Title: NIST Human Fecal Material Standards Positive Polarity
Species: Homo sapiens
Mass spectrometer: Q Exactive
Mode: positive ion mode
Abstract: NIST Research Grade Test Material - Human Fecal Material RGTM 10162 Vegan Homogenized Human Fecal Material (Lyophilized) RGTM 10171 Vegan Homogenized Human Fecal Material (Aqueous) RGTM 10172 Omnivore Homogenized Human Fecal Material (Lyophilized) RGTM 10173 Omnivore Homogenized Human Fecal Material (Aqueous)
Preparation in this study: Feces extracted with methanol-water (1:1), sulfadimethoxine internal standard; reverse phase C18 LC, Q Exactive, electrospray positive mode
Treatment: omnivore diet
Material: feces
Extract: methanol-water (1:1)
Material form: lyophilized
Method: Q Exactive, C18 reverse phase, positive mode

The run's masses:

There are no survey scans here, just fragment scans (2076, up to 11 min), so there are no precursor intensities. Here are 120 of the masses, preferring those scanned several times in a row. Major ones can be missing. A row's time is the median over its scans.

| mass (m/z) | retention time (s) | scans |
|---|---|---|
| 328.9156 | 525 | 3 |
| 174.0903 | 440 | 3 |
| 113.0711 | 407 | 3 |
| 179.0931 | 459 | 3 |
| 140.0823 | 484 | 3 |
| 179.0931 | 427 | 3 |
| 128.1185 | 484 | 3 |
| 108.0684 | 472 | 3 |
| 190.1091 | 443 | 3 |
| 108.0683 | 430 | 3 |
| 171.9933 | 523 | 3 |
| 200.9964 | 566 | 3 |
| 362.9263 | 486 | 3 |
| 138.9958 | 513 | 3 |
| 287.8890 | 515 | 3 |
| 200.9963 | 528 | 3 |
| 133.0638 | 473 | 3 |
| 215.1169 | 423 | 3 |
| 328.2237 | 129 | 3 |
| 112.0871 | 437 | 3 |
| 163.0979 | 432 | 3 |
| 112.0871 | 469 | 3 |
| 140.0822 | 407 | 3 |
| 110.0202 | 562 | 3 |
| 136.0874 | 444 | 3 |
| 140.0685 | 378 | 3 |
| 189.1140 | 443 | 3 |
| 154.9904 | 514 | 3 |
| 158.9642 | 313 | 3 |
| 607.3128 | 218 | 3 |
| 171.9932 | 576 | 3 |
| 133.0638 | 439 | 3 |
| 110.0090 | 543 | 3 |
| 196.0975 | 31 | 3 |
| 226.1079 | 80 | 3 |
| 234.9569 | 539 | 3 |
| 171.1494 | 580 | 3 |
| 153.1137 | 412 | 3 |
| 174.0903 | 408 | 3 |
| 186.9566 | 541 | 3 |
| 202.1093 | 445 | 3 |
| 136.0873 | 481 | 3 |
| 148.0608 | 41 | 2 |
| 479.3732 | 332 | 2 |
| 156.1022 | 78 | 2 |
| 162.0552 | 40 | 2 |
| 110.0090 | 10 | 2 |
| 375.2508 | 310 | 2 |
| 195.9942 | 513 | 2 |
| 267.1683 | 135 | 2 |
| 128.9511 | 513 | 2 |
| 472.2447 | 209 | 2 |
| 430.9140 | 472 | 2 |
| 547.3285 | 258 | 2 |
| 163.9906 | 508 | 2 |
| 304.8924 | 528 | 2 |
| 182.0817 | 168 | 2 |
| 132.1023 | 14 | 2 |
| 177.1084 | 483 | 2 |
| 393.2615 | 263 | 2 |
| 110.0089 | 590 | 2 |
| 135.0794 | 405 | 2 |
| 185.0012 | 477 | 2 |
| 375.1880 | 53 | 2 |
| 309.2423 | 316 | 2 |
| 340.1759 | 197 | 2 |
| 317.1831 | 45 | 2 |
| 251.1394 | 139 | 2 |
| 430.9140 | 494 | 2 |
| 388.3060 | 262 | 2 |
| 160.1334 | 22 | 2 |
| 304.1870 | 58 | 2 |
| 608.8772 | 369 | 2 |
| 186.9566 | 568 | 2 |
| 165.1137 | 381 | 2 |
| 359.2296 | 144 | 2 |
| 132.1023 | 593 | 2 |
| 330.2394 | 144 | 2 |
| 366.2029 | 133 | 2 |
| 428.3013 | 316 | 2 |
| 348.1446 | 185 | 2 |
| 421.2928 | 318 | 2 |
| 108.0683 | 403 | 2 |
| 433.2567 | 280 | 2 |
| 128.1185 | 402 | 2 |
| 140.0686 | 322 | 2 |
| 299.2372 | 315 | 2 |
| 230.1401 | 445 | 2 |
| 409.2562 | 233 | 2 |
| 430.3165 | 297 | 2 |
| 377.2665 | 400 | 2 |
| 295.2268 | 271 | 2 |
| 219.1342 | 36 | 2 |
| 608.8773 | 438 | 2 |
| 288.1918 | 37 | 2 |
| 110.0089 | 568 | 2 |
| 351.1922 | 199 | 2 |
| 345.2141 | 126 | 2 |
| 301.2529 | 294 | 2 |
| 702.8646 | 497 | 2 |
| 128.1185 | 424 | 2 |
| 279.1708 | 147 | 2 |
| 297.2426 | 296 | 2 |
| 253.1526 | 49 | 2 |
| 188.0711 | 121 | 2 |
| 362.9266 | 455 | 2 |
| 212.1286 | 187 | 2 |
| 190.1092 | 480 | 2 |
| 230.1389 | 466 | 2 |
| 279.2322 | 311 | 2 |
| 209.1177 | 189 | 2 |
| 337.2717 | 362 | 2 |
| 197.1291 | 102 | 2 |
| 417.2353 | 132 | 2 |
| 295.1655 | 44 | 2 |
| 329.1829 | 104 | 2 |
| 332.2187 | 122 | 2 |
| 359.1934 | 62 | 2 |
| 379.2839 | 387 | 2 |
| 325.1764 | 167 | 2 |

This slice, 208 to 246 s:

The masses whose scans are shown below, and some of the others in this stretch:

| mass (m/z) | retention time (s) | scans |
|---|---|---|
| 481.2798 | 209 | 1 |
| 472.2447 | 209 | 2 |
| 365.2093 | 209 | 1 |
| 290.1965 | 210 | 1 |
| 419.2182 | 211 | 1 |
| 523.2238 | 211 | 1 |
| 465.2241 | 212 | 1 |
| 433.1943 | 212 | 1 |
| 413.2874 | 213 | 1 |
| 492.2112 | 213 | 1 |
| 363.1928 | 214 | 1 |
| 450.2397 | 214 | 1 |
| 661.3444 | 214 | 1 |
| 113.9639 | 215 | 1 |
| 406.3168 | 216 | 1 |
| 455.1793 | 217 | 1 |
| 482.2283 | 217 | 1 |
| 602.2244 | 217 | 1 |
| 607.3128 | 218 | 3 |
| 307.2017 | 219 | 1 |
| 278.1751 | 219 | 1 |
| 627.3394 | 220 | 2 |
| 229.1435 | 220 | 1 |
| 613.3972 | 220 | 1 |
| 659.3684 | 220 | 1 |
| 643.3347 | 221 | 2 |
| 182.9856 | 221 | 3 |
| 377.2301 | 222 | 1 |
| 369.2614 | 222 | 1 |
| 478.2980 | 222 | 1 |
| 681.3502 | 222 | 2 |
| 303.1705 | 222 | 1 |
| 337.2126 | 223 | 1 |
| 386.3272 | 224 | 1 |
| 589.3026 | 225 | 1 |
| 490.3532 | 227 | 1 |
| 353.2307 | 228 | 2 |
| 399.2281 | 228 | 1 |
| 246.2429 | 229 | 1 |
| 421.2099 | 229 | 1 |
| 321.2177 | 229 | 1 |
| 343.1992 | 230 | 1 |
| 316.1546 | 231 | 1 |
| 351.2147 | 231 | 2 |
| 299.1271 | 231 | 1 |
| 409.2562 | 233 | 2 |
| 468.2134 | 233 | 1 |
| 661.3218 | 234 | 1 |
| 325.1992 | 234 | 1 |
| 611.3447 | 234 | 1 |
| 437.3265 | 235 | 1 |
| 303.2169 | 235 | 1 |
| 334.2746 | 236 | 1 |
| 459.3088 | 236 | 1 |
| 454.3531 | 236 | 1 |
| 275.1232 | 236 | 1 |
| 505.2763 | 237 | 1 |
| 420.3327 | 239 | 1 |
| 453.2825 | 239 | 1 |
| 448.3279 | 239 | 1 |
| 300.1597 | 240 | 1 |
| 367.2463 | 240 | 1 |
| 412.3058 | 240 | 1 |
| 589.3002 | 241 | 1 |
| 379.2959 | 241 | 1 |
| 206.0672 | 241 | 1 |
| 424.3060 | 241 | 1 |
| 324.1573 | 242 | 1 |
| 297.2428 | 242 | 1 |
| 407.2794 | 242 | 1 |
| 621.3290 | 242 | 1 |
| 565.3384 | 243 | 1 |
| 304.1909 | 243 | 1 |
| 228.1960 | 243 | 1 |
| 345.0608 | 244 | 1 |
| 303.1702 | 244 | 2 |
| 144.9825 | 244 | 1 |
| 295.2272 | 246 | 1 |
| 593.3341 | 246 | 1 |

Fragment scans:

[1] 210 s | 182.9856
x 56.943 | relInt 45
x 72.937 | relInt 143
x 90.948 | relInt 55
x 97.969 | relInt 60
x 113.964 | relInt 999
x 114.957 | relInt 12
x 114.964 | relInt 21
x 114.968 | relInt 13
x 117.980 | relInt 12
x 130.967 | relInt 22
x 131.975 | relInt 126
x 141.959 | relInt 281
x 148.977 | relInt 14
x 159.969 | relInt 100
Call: Reads as inorganic or metal-containing ion. Estimated probability 0.80.

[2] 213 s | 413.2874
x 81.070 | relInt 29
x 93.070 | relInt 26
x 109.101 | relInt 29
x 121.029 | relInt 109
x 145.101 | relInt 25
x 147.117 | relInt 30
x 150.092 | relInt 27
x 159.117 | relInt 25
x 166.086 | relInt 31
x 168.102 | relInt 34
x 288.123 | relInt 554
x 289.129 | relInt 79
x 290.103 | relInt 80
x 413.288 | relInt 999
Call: Fragments with one fitting formula: 147.117 C11H15+, 109.101 C8H13+, 81.070 C6H9+.

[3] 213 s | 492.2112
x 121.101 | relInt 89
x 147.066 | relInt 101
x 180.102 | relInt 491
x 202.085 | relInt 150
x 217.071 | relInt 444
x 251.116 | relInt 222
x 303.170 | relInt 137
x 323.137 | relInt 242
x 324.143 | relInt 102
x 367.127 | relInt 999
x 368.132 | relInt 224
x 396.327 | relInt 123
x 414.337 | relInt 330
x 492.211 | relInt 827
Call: Ion formula probably C25H31N3NaO6+. Estimated probability 0.54.
Peaks:
- 121.101 C9H13+
- 147.066 C6H11O4+
- 180.102 C10H14NO2+
- 202.085 C10H13NNaO2+
- 217.071 C9H13O6+
- 251.116 C14H16N2NaO+
- 303.170 C17H23N2O3+ loss of C8H8NNaO3
- 323.137 C17H20N2NaO3+ loss of C8H11NO3
- 367.127 C18H20N2NaO5+ loss of C7H11NO
- 492.211 C25H31N3NaO6+ precursor

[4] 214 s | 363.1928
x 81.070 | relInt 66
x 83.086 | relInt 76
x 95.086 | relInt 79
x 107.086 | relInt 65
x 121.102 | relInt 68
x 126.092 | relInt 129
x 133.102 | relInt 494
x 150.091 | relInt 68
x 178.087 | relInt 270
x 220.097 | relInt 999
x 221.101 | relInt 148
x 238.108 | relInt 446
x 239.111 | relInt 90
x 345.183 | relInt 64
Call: Ion C19H27N2O5+, likely [M+H]+ of C19H26N2O5; structure open. Estimated probability 0.70.
Peaks:
- 81.070 C6H9+
- 83.086 C6H11+
- 95.086 C7H11+
- 107.086 C8H11+
- 121.102 C9H13+
- 126.092 C7H12NO+
- 133.102 C10H13+
- 150.091 C9H12NO+
- 178.087 C10H12NO2+ loss of C9H15NO3
- 220.097 C12H14NO3+ loss of C7H13NO2
- 238.108 C12H16NO4+ loss of C7H11NO

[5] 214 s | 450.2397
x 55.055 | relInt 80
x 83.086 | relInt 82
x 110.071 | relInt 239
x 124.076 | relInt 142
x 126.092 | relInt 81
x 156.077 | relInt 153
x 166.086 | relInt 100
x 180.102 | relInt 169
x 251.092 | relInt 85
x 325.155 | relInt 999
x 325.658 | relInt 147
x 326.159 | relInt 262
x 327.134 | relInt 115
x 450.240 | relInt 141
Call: Fragments with one fitting formula: 156.077 C6H10N3O2+, 126.092 C7H12NO+, 124.076 C7H10NO+, 110.071 C5H8N3+, 83.086 C6H11+, 55.055 C4H7+. Often a marker: 110.071 (histidine immonium); isomers are possible. Candidate ion formulas, none certain: C26H32N3O4+, score 0.16.

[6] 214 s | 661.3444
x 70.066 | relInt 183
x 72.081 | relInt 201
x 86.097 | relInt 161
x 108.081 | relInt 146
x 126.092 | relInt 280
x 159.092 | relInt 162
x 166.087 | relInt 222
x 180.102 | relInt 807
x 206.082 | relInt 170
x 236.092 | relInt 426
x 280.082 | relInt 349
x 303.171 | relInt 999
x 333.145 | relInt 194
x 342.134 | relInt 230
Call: Fragments with one fitting formula: 166.087 C9H12NO2+, 159.092 C10H11N2+, 126.092 C7H12NO+, 108.081 C7H10N+, 86.097 C5H12N+, 72.081 C4H10N+, 70.066 C4H8N+. Often a marker: 159.092 (tryptophan immonium), 86.097 (leucine or isoleucine immonium), 70.066 (proline immonium); isomers are possible. Candidate ion formulas, none certain: C33H49N4O10+, score 0.10.

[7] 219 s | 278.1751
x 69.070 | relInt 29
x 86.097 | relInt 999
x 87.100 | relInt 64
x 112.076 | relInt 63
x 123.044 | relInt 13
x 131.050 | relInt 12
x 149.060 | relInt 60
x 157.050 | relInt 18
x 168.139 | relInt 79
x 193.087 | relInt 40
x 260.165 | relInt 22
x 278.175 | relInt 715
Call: Likely O=C(CCCCc1ccc(O)c(O)c1)N1CCCCC1 (C16H23NO3, [M+H]+). Estimated probability 0.80. Class: Piperidines.
Peaks:
- 86.097 C5H12N+ loss of C11H12O3
- 112.076 C6H10NO+ loss of C10H14O2
- 149.060 C9H9O2+ loss of C7H15NO
- 168.139 C10H18NO+ loss of C6H6O2
- 193.087 C11H13O3+ loss of C5H11N
- 278.175 C16H24NO3+ precursor
Candidates for C16H23NO3 [M+H]+, with the chance of each:
- O=C(CCCCc1ccc(O)c(O)c1)N1CCCCC1, p=0.80
- something else, p=0.20

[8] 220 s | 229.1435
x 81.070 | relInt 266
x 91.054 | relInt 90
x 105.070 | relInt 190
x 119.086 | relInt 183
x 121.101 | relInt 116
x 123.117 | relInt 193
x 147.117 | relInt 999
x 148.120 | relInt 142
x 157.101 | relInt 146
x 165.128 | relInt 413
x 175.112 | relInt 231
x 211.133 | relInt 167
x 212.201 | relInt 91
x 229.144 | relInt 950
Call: Level 3: C12H20O4 | [M+H]+ | FA 12:2;O2 or isomer. Compound class: fatty acid.
Peaks:
- 81.070 C6H9+ loss of C6H12O4
- 91.054 C7H7+
- 105.070 C8H9+
- 119.086 C9H11+
- 121.101 C9H13+ loss of C3H8O4
- 123.117 C9H15+ loss of C3H6O4
- 147.117 C11H15+
- 157.101 C12H13+
- 165.128 C11H17O+ loss of CH2O2 + H2O
- 175.112 C12H15O+ loss of 3 H2O
- 229.144 C12H21O4+ precursor

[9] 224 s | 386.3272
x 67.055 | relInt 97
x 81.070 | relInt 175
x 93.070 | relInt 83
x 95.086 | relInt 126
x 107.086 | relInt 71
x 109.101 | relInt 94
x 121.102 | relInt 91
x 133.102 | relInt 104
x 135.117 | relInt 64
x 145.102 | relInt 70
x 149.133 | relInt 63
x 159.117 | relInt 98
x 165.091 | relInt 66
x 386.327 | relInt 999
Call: Formula only (level 4): ion C22H44NO4+; adduct uncertain.
Peaks:
- 67.055 C5H7+
- 81.070 C6H9+
- 93.070 C7H9+
- 95.086 C7H11+
- 107.086 C8H11+
- 109.101 C8H13+
- 121.102 C9H13+
- 133.102 C10H13+
- 135.117 C10H15+
- 145.102 C11H13+
- 149.133 C11H17+
- 159.117 C12H15+
- 165.091 C10H13O2+
- 386.327 C22H44NO4+ precursor

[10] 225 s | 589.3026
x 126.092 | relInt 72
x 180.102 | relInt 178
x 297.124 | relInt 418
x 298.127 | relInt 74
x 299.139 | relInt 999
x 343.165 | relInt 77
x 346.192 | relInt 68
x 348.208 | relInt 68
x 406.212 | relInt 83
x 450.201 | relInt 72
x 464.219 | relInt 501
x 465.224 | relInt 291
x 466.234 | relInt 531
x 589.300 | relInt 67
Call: Ion C33H41N4O6+, likely [M+H]+ of C33H40N4O6; structure open. Estimated probability 0.93. Class: Tetrapyrroles and derivatives.
Peaks:
- 126.092 C7H12NO+
- 180.102 C10H14NO2+
- 297.124 C17H17N2O3+
- 299.139 C17H19N2O3+
- 343.165 C19H23N2O4+
- 346.192 C22H24N3O+
- 348.208 C22H26N3O+
- 406.212 C24H28N3O3+ loss of C9H13NO3
- 464.219 C26H30N3O5+ loss of C7H11NO
- 466.234 C26H32N3O5+ loss of C7H9NO
- 589.300 C33H41N4O6+ precursor

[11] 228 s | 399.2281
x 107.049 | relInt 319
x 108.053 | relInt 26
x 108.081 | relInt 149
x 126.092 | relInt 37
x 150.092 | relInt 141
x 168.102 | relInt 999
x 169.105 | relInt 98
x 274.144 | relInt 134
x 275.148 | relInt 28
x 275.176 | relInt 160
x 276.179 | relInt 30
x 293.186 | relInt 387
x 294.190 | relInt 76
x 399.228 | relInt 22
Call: Ion C23H31N2O4+, likely [M+H]+ of C23H30N2O4; structure open. Estimated probability 0.85.
Peaks:
- 107.049 C7H7O+
- 108.081 C7H10N+
- 150.092 C9H12NO+
- 168.102 C9H14NO2+
- 274.144 C16H20NO3+ loss of C7H11NO
- 275.176 C16H23N2O2+ loss of C7H8O2
- 293.186 C16H25N2O3+ loss of C7H6O
- 399.228 C23H31N2O4+ precursor

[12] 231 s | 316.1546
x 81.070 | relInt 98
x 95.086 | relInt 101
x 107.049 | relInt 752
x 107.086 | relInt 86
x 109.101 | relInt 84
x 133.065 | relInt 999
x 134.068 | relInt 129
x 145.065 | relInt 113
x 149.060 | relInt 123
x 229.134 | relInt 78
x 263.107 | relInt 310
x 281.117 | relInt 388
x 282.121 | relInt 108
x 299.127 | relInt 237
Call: Level 3: C18H18O4 | [M+NH4]+ | Enterolactone or isomer | O=C1OCC(Cc2cccc(O)c2)C1Cc1cccc(O)c1. (Lignans, neolignans and related compounds > Furanoid lignans).
Peaks:
- 107.049 C7H7O+
- 133.065 C9H9O+ loss of C9H13NO3
- 145.065 C10H9O+ loss of C8H13NO3
- 149.060 C9H9O2+ loss of C9H13NO2
- 263.107 C18H15O2+ loss of 2 H2O + NH3
- 281.117 C18H17O3+ loss of H2O + NH3

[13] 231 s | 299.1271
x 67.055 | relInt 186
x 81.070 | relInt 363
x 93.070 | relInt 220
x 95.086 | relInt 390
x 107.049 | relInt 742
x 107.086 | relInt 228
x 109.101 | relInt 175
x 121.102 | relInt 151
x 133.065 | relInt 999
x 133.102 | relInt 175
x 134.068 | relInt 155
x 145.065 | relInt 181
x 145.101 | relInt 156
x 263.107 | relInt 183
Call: Appears at about the same time as scan 12, and the two masses fit one molecule, C18H18O4, as [M+NH4]+ there and [M+H]+ here. The ion is then C18H19O4+.
Peaks:
- 67.055 C5H7+
- 81.070 C6H9+
- 93.070 C7H9+
- 95.086 C7H11+
- 107.049 C7H7O+ loss of C11H12O3
- 107.086 C8H11+ loss of C10H8O4
- 109.101 C8H13+ loss of C10H6O4
- 121.102 C9H13+ loss of C9H6O4
- 133.065 C9H9O+ loss of C9H10O3
- 133.102 C10H13+ loss of C8H6O4
- 145.065 C10H9O+ loss of C8H10O3
- 145.101 C11H13+ loss of C7H6O4
- 263.107 C18H15O2+ loss of 2 H2O
Candidates for C18H18O4 [M+H]+, with the chance of each:
- Enterolactone, O=C1OCC(Cc2cccc(O)c2)C1Cc1cccc(O)c1, p=0.10
- something else, p=0.90

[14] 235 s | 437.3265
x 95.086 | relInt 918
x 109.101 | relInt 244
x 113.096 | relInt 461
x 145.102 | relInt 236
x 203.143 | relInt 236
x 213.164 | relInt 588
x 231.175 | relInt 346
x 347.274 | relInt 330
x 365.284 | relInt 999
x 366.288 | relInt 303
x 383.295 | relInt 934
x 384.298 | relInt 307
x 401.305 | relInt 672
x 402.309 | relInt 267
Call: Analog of 5beta-Bufol (CC(CCCC(C)(O)CO)C1CCC2C3C(O)CC4CC(O)CCC4(C)C3CC(O)C12C); mass difference -16.0313, -CH4. (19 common, 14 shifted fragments) Ion C26H45O5+, neutral C26H44O5. Treat the relationship as a lead only.
Peaks:
- 95.086 C7H11+
- 109.101 C8H13+
- 145.102 C11H13+
- 213.164 C16H21+
- 347.274 C26H35+
- 365.284 C26H37O+
- 383.295 C26H39O2+ loss of 3 H2O
- 401.305 C26H41O3+ loss of 2 H2O

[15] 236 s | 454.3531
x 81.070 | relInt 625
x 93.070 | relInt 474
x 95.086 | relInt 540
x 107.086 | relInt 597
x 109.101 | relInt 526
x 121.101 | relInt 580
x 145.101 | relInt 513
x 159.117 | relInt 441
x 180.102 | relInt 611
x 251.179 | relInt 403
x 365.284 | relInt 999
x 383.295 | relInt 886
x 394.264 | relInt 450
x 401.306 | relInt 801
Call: The ion is C26H48NO5+. Estimated probability 0.99.
Peaks:
- 81.070 C6H9+
- 93.070 C7H9+
- 95.086 C7H11+
- 107.086 C8H11+
- 109.101 C8H13+
- 121.101 C9H13+
- 145.101 C11H13+
- 159.117 C12H15+
- 180.102 C10H14NO2+
- 365.284 C26H37O+
- 383.295 C26H39O2+
- 401.306 C26H41O3+ loss of 2 H2O + NH3

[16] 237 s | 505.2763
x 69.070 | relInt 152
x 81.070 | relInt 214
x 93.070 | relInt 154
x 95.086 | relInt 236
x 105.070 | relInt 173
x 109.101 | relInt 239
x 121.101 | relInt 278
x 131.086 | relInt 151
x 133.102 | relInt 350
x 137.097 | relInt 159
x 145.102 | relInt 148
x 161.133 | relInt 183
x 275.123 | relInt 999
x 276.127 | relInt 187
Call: Fragments with one fitting formula: 161.133 C12H17+, 145.102 C11H13+, 137.097 C9H13O+, 133.102 C10H13+, 131.086 C10H11+, 121.101 C9H13+, 109.101 C8H13+, 105.070 C8H9+, 95.086 C7H11+, 93.070 C7H9+, 81.070 C6H9+, 69.070 C5H9+.

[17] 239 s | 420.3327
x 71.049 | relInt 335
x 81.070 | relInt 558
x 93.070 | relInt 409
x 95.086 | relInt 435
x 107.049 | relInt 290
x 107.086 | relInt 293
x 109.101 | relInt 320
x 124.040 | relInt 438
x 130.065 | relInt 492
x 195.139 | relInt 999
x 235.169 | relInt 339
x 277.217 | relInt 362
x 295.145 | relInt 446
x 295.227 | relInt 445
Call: Ion formula probably C22H46NO6+. This ion alone may not settle the call. Estimated probability 0.72.
Peaks:
- 71.049 C4H7O+
- 81.070 C6H9+
- 93.070 C7H9+
- 95.086 C7H11+
- 107.049 C7H7O+
- 107.086 C8H11+
- 109.101 C8H13+
- 195.139 C12H19O2+

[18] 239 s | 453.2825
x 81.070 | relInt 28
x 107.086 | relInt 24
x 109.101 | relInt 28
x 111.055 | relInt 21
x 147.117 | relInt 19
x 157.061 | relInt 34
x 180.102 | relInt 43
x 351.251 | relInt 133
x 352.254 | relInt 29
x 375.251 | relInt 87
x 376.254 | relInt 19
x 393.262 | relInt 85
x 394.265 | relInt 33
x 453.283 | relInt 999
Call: Ion C23H42NaO7+, likely [M+Na]+ of C23H42O7; structure open. Estimated probability 0.77.
Peaks:
- 81.070 C6H9+
- 107.086 C8H11+
- 109.101 C8H13+
- 147.117 C11H15+
- 351.251 C19H36NaO4+ loss of C4H6O3
- 375.251 C21H36NaO4+ loss of C2H6O3
- 393.262 C21H38NaO5+ loss of C2H4O2
- 453.283 C23H42NaO7+ precursor

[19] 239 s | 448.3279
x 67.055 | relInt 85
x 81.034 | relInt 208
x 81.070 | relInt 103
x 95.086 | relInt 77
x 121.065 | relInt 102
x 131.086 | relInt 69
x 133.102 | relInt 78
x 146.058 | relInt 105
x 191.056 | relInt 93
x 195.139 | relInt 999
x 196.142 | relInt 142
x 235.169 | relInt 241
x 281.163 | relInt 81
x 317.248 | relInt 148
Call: Elutes with scan 18, and the two masses fit one molecule, C23H42O7, as [M+Na]+ there and [M+NH4]+ here. The ion is then C23H46NO7+.
Peaks:
- 67.055 C5H7+
- 81.034 C5H5O+
- 81.070 C6H9+
- 95.086 C7H11+
- 121.065 C8H9O+
- 131.086 C10H11+
- 133.102 C10H13+
- 191.056 C7H11O6+
- 195.139 C12H19O2+
- 235.169 C15H23O2+
- 317.248 C21H33O2+

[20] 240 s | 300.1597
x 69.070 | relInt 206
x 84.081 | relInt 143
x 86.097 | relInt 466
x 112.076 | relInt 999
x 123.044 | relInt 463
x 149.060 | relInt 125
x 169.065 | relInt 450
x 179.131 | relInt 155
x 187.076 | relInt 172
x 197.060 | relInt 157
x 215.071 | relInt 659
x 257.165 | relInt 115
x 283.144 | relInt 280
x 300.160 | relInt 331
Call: [M+H]+ of C18H21NO3; best candidate, uncertain: O=C(C=CC=CC=Cc1ccc(O)c(O)c1)N1CCCCC1. Estimated probability 0.54.
Peaks:
- 69.070 C5H9+
- 84.081 C5H10N+
- 86.097 C5H12N+
- 112.076 C6H10NO+ loss of C12H12O2
- 123.044 C7H7O2+ loss of C11H15NO
- 149.060 C9H9O2+ loss of C9H13NO
- 169.065 C12H9O+ loss of C6H13NO2
- 179.131 C11H17NO+•
- 187.076 C12H11O2+ loss of C6H11NO
- 197.060 C13H9O2+ loss of C5H13NO
- 215.071 C13H11O3+ loss of C5H11N
- 300.160 C18H22NO3+ precursor
Candidates for C18H21NO3 [M+H]+, with the chance of each:
- O=C(C=CC=CC=Cc1ccc(O)c(O)c1)N1CCCCC1, p=0.54
- something else, p=0.46

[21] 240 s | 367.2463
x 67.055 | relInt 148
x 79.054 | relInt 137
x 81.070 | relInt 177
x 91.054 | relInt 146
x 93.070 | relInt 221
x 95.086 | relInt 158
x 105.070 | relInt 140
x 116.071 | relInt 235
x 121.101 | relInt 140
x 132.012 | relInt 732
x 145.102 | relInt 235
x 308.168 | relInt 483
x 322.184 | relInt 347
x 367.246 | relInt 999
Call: Fragments with one fitting formula: 145.102 C11H13+, 121.101 C9H13+, 116.071 C5H10NO2+, 105.070 C8H9+, 95.086 C7H11+, 93.070 C7H9+, 91.054 C7H7+, 81.070 C6H9+, 79.054 C6H7+, 67.055 C5H7+. Often a marker: 91.054 (benzyl or tropylium); isomers are possible.

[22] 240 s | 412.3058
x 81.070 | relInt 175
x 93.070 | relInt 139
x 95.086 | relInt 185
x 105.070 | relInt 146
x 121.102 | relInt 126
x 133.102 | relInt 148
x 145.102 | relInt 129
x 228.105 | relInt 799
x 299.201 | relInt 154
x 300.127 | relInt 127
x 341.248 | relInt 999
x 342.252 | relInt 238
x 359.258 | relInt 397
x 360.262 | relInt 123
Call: [M+NH4]+ of C23H38O5; probably Norcholic acid, CC(CC(=O)O)C1CCC2C3C(O)CC4CC(O)CCC4(C)C3CC(O)C12C or a near isomer. Estimated probability 0.84. Class: Steroids and steroid derivatives.
Peaks:
- 81.070 C6H9+
- 93.070 C7H9+
- 95.086 C7H11+
- 105.070 C8H9+
- 121.102 C9H13+
- 133.102 C10H13+
- 145.102 C11H13+
- 299.201 C20H27O2+
- 341.248 C23H33O2+
- 359.258 C23H35O3+ loss of 2 H2O + NH3
Candidates for C23H38O5 [M+NH4]+, with the chance of each:
- Norcholic acid, CC(CC(=O)O)C1CCC2C3C(O)CC4CC(O)CCC4(C)C3CC(O)C12C, p=0.49
- CC(CCC(=O)O)C1CCC2C1C(O)CC1C2C(O)CC2CC(O)CCC21C, p=0.08
- CC(CCC(=O)O)C1CCC2C3C(O)CC4CC(O)CCC4C3CC(O)C12C, p=0.05
- Noravicholic acid, CC(CC(=O)O)C1C(O)CC2C3C(O)CC4CC(O)CCC4(C)C3CCC21C, p=0.04
- CC(CCC(=O)O)C1C(O)CC2C1CCC1C2C(O)CC2CC(O)CCC21C, p=0.04
- something else, p=0.30

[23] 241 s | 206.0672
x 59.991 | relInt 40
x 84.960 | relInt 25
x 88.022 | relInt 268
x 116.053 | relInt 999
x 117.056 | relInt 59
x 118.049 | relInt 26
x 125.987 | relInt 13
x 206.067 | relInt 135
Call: Ion C8H16NOS2+, likely [M+H]+ of C8H15NOS2; structure open. Estimated probability 0.99.
Peaks:
- 88.022 C3H6NS+ loss of C5H10OS
- 116.053 C5H10NS+ loss of C3H6OS
- 206.067 C8H16NOS2+ precursor
Candidates for C8H15NOS2 [M+H]+, with the chance of each:
- oxiran-2-ylmethyl N,N-diethylcarbamodithioate, CCN(CC)C(=S)SCC1CO1, p=0.17
- 2-oxopropyl N,N-diethylcarbamodithioate, CCN(CC)C(=S)SCC(C)=O, p=0.09
- something else, p=0.74

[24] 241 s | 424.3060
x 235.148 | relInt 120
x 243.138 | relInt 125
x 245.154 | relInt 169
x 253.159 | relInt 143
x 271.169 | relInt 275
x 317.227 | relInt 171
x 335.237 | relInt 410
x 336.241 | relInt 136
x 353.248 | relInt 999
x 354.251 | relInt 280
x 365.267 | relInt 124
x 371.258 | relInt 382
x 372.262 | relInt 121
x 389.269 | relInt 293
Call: [M+NH4]+ of C24H38O5; best candidate, uncertain: 7-Ketodeoxycholic acid, CC(CCC(=O)O)C1CCC2C3C(=O)CC4CC(O)CCC4(C)C3CC(O)C12C. Estimated probability 0.66. Class: Steroids and steroid derivatives.
Peaks:
- 335.237 C24H31O+
- 353.248 C24H33O2+
- 371.258 C24H35O3+ loss of 2 H2O + NH3
- 389.269 C24H37O4+ loss of H2O + NH3
Candidates for C24H38O5 [M+NH4]+, with the chance of each:
- 7-Ketodeoxycholic acid, CC(CCC(=O)O)C1CCC2C3C(=O)CC4CC(O)CCC4(C)C3CC(O)C12C, p=0.66
- something else, p=0.34

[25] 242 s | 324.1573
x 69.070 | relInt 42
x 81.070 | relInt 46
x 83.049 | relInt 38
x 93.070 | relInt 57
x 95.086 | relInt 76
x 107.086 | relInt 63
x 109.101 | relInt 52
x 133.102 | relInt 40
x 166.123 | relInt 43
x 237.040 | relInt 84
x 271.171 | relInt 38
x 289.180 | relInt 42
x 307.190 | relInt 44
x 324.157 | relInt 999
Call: Ion C18H23NNaO3+, likely [M+Na]+ of C18H23NO3; structure open. This ion alone may not settle the call. Estimated probability 0.74.
Peaks:
- 69.070 C5H9+
- 81.070 C6H9+
- 83.049 C5H7O+
- 93.070 C7H9+
- 95.086 C7H11+
- 107.086 C8H11+
- 109.101 C8H13+
- 133.102 C10H13+ loss of C8H10NNaO3
- 166.123 C10H16NO+ loss of C8H7NaO2
- 271.171 C18H23O2+ loss of NNaO
- 324.157 C18H23NNaO3+ precursor

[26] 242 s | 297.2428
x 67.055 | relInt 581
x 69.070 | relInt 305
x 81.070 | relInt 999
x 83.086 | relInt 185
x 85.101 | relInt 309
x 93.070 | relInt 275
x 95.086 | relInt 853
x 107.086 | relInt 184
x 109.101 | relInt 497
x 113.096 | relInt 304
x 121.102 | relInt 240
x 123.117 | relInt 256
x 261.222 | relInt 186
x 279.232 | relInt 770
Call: Tentatively the lipid FA 18:1;O2 (C18H34O4, [M+H-H2O]+). Estimated probability 0.54.
Peaks:
- 67.055 C5H7+
- 69.070 C5H9+
- 81.070 C6H9+
- 83.086 C6H11+
- 85.101 C6H13+
- 93.070 C7H9+
- 95.086 C7H11+
- 107.086 C8H11+ loss of C10H22O3
- 109.101 C8H13+ loss of C10H20O3
- 113.096 C7H13O+ loss of C11H20O2
- 121.102 C9H13+ loss of C9H20O3
- 123.117 C9H15+ loss of C9H18O3
- 261.222 C18H29O+ loss of 2 H2O
- 279.232 C18H31O2+ loss of H2O

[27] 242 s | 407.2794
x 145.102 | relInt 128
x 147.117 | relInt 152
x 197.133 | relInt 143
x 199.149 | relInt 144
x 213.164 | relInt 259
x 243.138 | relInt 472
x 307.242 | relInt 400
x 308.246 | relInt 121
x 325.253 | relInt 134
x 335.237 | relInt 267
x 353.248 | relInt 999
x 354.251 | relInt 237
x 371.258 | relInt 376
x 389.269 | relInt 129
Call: Appears at about the same time as scan 24, and the two masses fit one molecule, C24H38O5, as [M+NH4]+ there and [M+H]+ here. Without that clue: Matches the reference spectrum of 3-alpha-7-beta-12-keto. Formula C24H38O5, ion [M+H]+, structure C12C(O)CC3CC(O)CCC3(C)C1CC(=O)C1(C)C(C(C)CCC(=O)O)CCC21. Compound class: Steroids and steroid derivatives.
Peaks:
- 145.102 C11H13+
- 147.117 C11H15+
- 197.133 C15H17+
- 199.149 C15H19+
- 213.164 C16H21+ loss of C8H18O5
- 307.242 C23H31+
- 325.253 C23H33O+
- 335.237 C24H31O+
- 353.248 C24H33O2+ loss of 3 H2O
- 371.258 C24H35O3+ loss of 2 H2O
- 389.269 C24H37O4+ loss of H2O

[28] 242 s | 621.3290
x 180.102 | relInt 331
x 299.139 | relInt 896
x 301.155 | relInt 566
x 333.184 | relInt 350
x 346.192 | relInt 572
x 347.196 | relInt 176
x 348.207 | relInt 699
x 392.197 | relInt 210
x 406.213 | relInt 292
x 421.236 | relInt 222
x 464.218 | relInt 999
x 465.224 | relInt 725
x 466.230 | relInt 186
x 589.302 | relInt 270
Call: Ion C34H45N4O7+, likely [M+H]+ of C34H44N4O7; structure open. Estimated probability 0.75.
Peaks:
- 180.102 C10H14NO2+
- 299.139 C17H19N2O3+
- 301.155 C17H21N2O3+
- 333.184 C21H23N3O+•
- 346.192 C22H24N3O+
- 348.207 C22H26N3O+
- 392.197 C23H26N3O3+
- 406.213 C24H28N3O3+
- 421.236 C25H31N3O3+•
- 464.218 C26H30N3O5+ loss of C8H15NO2
- 589.302 C33H41N4O6+ loss of CH4O

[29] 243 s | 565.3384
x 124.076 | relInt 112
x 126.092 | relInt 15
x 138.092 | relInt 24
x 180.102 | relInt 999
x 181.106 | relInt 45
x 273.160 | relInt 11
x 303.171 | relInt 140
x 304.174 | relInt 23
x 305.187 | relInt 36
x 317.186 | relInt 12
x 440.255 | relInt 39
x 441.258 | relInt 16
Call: Fragments with one fitting formula: 124.076 C7H10NO+. Candidate ion formulas, none certain: C32H45N4O5+, score 0.14.

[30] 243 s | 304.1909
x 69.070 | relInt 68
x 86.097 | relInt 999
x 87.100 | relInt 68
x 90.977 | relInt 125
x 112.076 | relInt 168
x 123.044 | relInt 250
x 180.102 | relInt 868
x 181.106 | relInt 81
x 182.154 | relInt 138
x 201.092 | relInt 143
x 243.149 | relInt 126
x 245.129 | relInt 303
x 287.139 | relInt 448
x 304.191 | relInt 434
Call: The ion is C18H26NO3+. Estimated probability 0.99.
Peaks:
- 69.070 C5H9+
- 86.097 C5H12N+
- 112.076 C6H10NO+ loss of C12H16O2
- 123.044 C7H7O2+ loss of C11H19NO
- 180.102 C10H14NO2+ loss of C8H12O
- 182.154 C11H20NO+ loss of C7H6O2
- 201.092 C13H13O2+ loss of C5H13NO
- 304.191 C18H26NO3+ precursor

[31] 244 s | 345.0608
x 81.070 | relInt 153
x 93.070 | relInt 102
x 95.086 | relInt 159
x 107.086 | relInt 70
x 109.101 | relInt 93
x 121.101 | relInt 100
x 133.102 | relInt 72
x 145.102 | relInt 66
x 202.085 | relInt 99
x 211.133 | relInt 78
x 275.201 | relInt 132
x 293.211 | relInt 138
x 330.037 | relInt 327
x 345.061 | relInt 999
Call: The ion is C17H13O8+. This scan alone may not settle the call.

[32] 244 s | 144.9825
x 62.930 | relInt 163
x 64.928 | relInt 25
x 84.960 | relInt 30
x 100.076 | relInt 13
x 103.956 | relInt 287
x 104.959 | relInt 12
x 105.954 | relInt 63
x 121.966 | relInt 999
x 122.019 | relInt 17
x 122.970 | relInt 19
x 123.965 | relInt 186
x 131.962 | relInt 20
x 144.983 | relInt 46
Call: Reads as inorganic or metal-containing ion. Estimated probability 0.80.

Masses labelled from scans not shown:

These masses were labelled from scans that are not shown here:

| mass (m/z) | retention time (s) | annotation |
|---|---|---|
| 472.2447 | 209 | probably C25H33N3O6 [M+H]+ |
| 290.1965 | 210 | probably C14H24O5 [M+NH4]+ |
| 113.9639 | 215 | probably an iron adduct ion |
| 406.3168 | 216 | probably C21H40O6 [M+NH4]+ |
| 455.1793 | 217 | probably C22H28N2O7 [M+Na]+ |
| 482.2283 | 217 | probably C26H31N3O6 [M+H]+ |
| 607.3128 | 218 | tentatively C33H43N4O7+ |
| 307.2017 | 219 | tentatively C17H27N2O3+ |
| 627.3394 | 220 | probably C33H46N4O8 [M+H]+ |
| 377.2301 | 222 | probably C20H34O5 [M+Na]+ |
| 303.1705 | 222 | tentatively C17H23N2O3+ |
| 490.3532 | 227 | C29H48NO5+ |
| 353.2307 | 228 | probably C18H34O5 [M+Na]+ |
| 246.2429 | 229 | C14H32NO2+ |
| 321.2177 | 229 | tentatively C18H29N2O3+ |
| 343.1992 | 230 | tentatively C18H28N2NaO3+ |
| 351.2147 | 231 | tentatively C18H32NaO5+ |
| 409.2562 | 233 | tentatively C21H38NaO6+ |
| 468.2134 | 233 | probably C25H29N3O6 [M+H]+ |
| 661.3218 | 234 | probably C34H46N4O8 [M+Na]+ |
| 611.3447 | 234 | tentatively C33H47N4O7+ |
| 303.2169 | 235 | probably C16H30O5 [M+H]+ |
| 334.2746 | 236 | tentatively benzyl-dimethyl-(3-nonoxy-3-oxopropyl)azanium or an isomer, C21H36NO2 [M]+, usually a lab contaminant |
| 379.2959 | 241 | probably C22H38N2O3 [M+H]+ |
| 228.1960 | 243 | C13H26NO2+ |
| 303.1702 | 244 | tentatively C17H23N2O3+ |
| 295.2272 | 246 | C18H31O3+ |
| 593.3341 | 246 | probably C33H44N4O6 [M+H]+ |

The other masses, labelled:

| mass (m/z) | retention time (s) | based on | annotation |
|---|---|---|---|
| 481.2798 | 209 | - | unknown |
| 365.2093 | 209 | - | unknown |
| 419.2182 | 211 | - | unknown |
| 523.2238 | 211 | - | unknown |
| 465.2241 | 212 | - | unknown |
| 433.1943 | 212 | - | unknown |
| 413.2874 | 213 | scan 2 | unknown |
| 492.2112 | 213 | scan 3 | tentatively C25H31N3NaO6+ |
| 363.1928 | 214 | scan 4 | probably C19H26N2O5 [M+H]+ |
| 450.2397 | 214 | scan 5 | unknown |
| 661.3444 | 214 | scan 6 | unknown |
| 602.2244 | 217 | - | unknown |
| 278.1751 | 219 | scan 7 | likely O=C(CCCCc1ccc(O)c(O)c1)N1CCCCC1, C16H23NO3 [M+H]+ |
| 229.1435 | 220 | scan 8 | tentatively FA 12:2;O2 or an isomer, C12H20O4 [M+H]+ |
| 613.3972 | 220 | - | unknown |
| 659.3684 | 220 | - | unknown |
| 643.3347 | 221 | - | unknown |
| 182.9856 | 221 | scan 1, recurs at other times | probably an inorganic or metal-containing ion (perhaps background, or a peak's tail) |
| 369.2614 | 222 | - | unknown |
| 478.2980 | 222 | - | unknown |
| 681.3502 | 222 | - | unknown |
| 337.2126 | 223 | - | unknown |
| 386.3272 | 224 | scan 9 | C22H44NO4+ |
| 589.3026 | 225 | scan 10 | probably C33H40N4O6 [M+H]+ |
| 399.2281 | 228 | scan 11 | probably C23H30N2O4 [M+H]+ |
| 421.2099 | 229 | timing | probably [M+Na]+ of the molecule that gives 399.2281 (C23H30N2O4) |
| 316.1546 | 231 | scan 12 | tentatively Enterolactone or an isomer, C18H18O4 [M+NH4]+ |
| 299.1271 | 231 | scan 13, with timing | probably [M+H]+ of the molecule that gives 316.1546 (tentatively Enterolactone or an isomer) |
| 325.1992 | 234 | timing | probably [M+Na]+ of the molecule that gives 303.2169 (C16H30O5) |
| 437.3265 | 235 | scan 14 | C26H45O5+ |
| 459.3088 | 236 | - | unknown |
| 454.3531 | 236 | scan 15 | C26H48NO5+ |
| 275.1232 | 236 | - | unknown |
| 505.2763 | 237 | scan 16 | unknown |
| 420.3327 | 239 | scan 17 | tentatively C22H46NO6+ |
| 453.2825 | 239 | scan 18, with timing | probably [M+Na]+ of the molecule that gives 448.3279 (C23H42O7) |
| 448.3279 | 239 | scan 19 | probably C23H42O7 [M+NH4]+ |
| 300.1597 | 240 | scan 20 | tentatively O=C(C=CC=CC=Cc1ccc(O)c(O)c1)N1CCCCC1, C18H21NO3 [M+H]+ |
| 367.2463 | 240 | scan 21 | unknown |
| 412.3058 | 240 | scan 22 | likely Norcholic acid or an isomer, C23H38O5 [M+NH4]+ |
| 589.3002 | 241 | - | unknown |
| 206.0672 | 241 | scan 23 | probably C8H15NOS2 [M+H]+ |
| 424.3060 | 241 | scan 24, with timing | tentatively 7-Ketodeoxycholic acid, C24H38O5 [M+NH4]+, though it may just be [M+NH4]+ of the molecule that gives 407.2794 (putatively 3-alpha-7-beta-12-keto) |
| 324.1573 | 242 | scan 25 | probably C18H23NO3 [M+Na]+ |
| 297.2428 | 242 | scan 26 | tentatively FA 18:1;O2, C18H34O4 [M+H-H2O]+ |
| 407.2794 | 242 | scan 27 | putatively 3-alpha-7-beta-12-keto, C24H38O5 [M+H]+ |
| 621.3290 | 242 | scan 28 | probably C34H44N4O7 [M+H]+ |
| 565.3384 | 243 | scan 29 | unknown |
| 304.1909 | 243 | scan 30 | C18H26NO3+ |
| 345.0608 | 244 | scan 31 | probably C17H13O8+ |
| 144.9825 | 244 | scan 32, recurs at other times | probably an inorganic or metal-containing ion (perhaps background, or a peak's tail) |

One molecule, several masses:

- At 228 s, 2 masses probably come from one molecule, C23H30N2O4: 399.2281 [M+H]+ and 421.2099 [M+Na]+.
- At 231 s, 2 masses probably come from one molecule, tentatively Enterolactone or an isomer (C18H18O4): 316.1546 [M+NH4]+ and 299.1271 [M+H]+.
- At 235 s, 2 masses probably come from one molecule, C16H30O5: 303.2169 [M+H]+ and 325.1992 [M+Na]+.
- At 239 s, 2 masses probably come from one molecule, C23H42O7: 448.3279 [M+NH4]+ and 453.2825 [M+Na]+.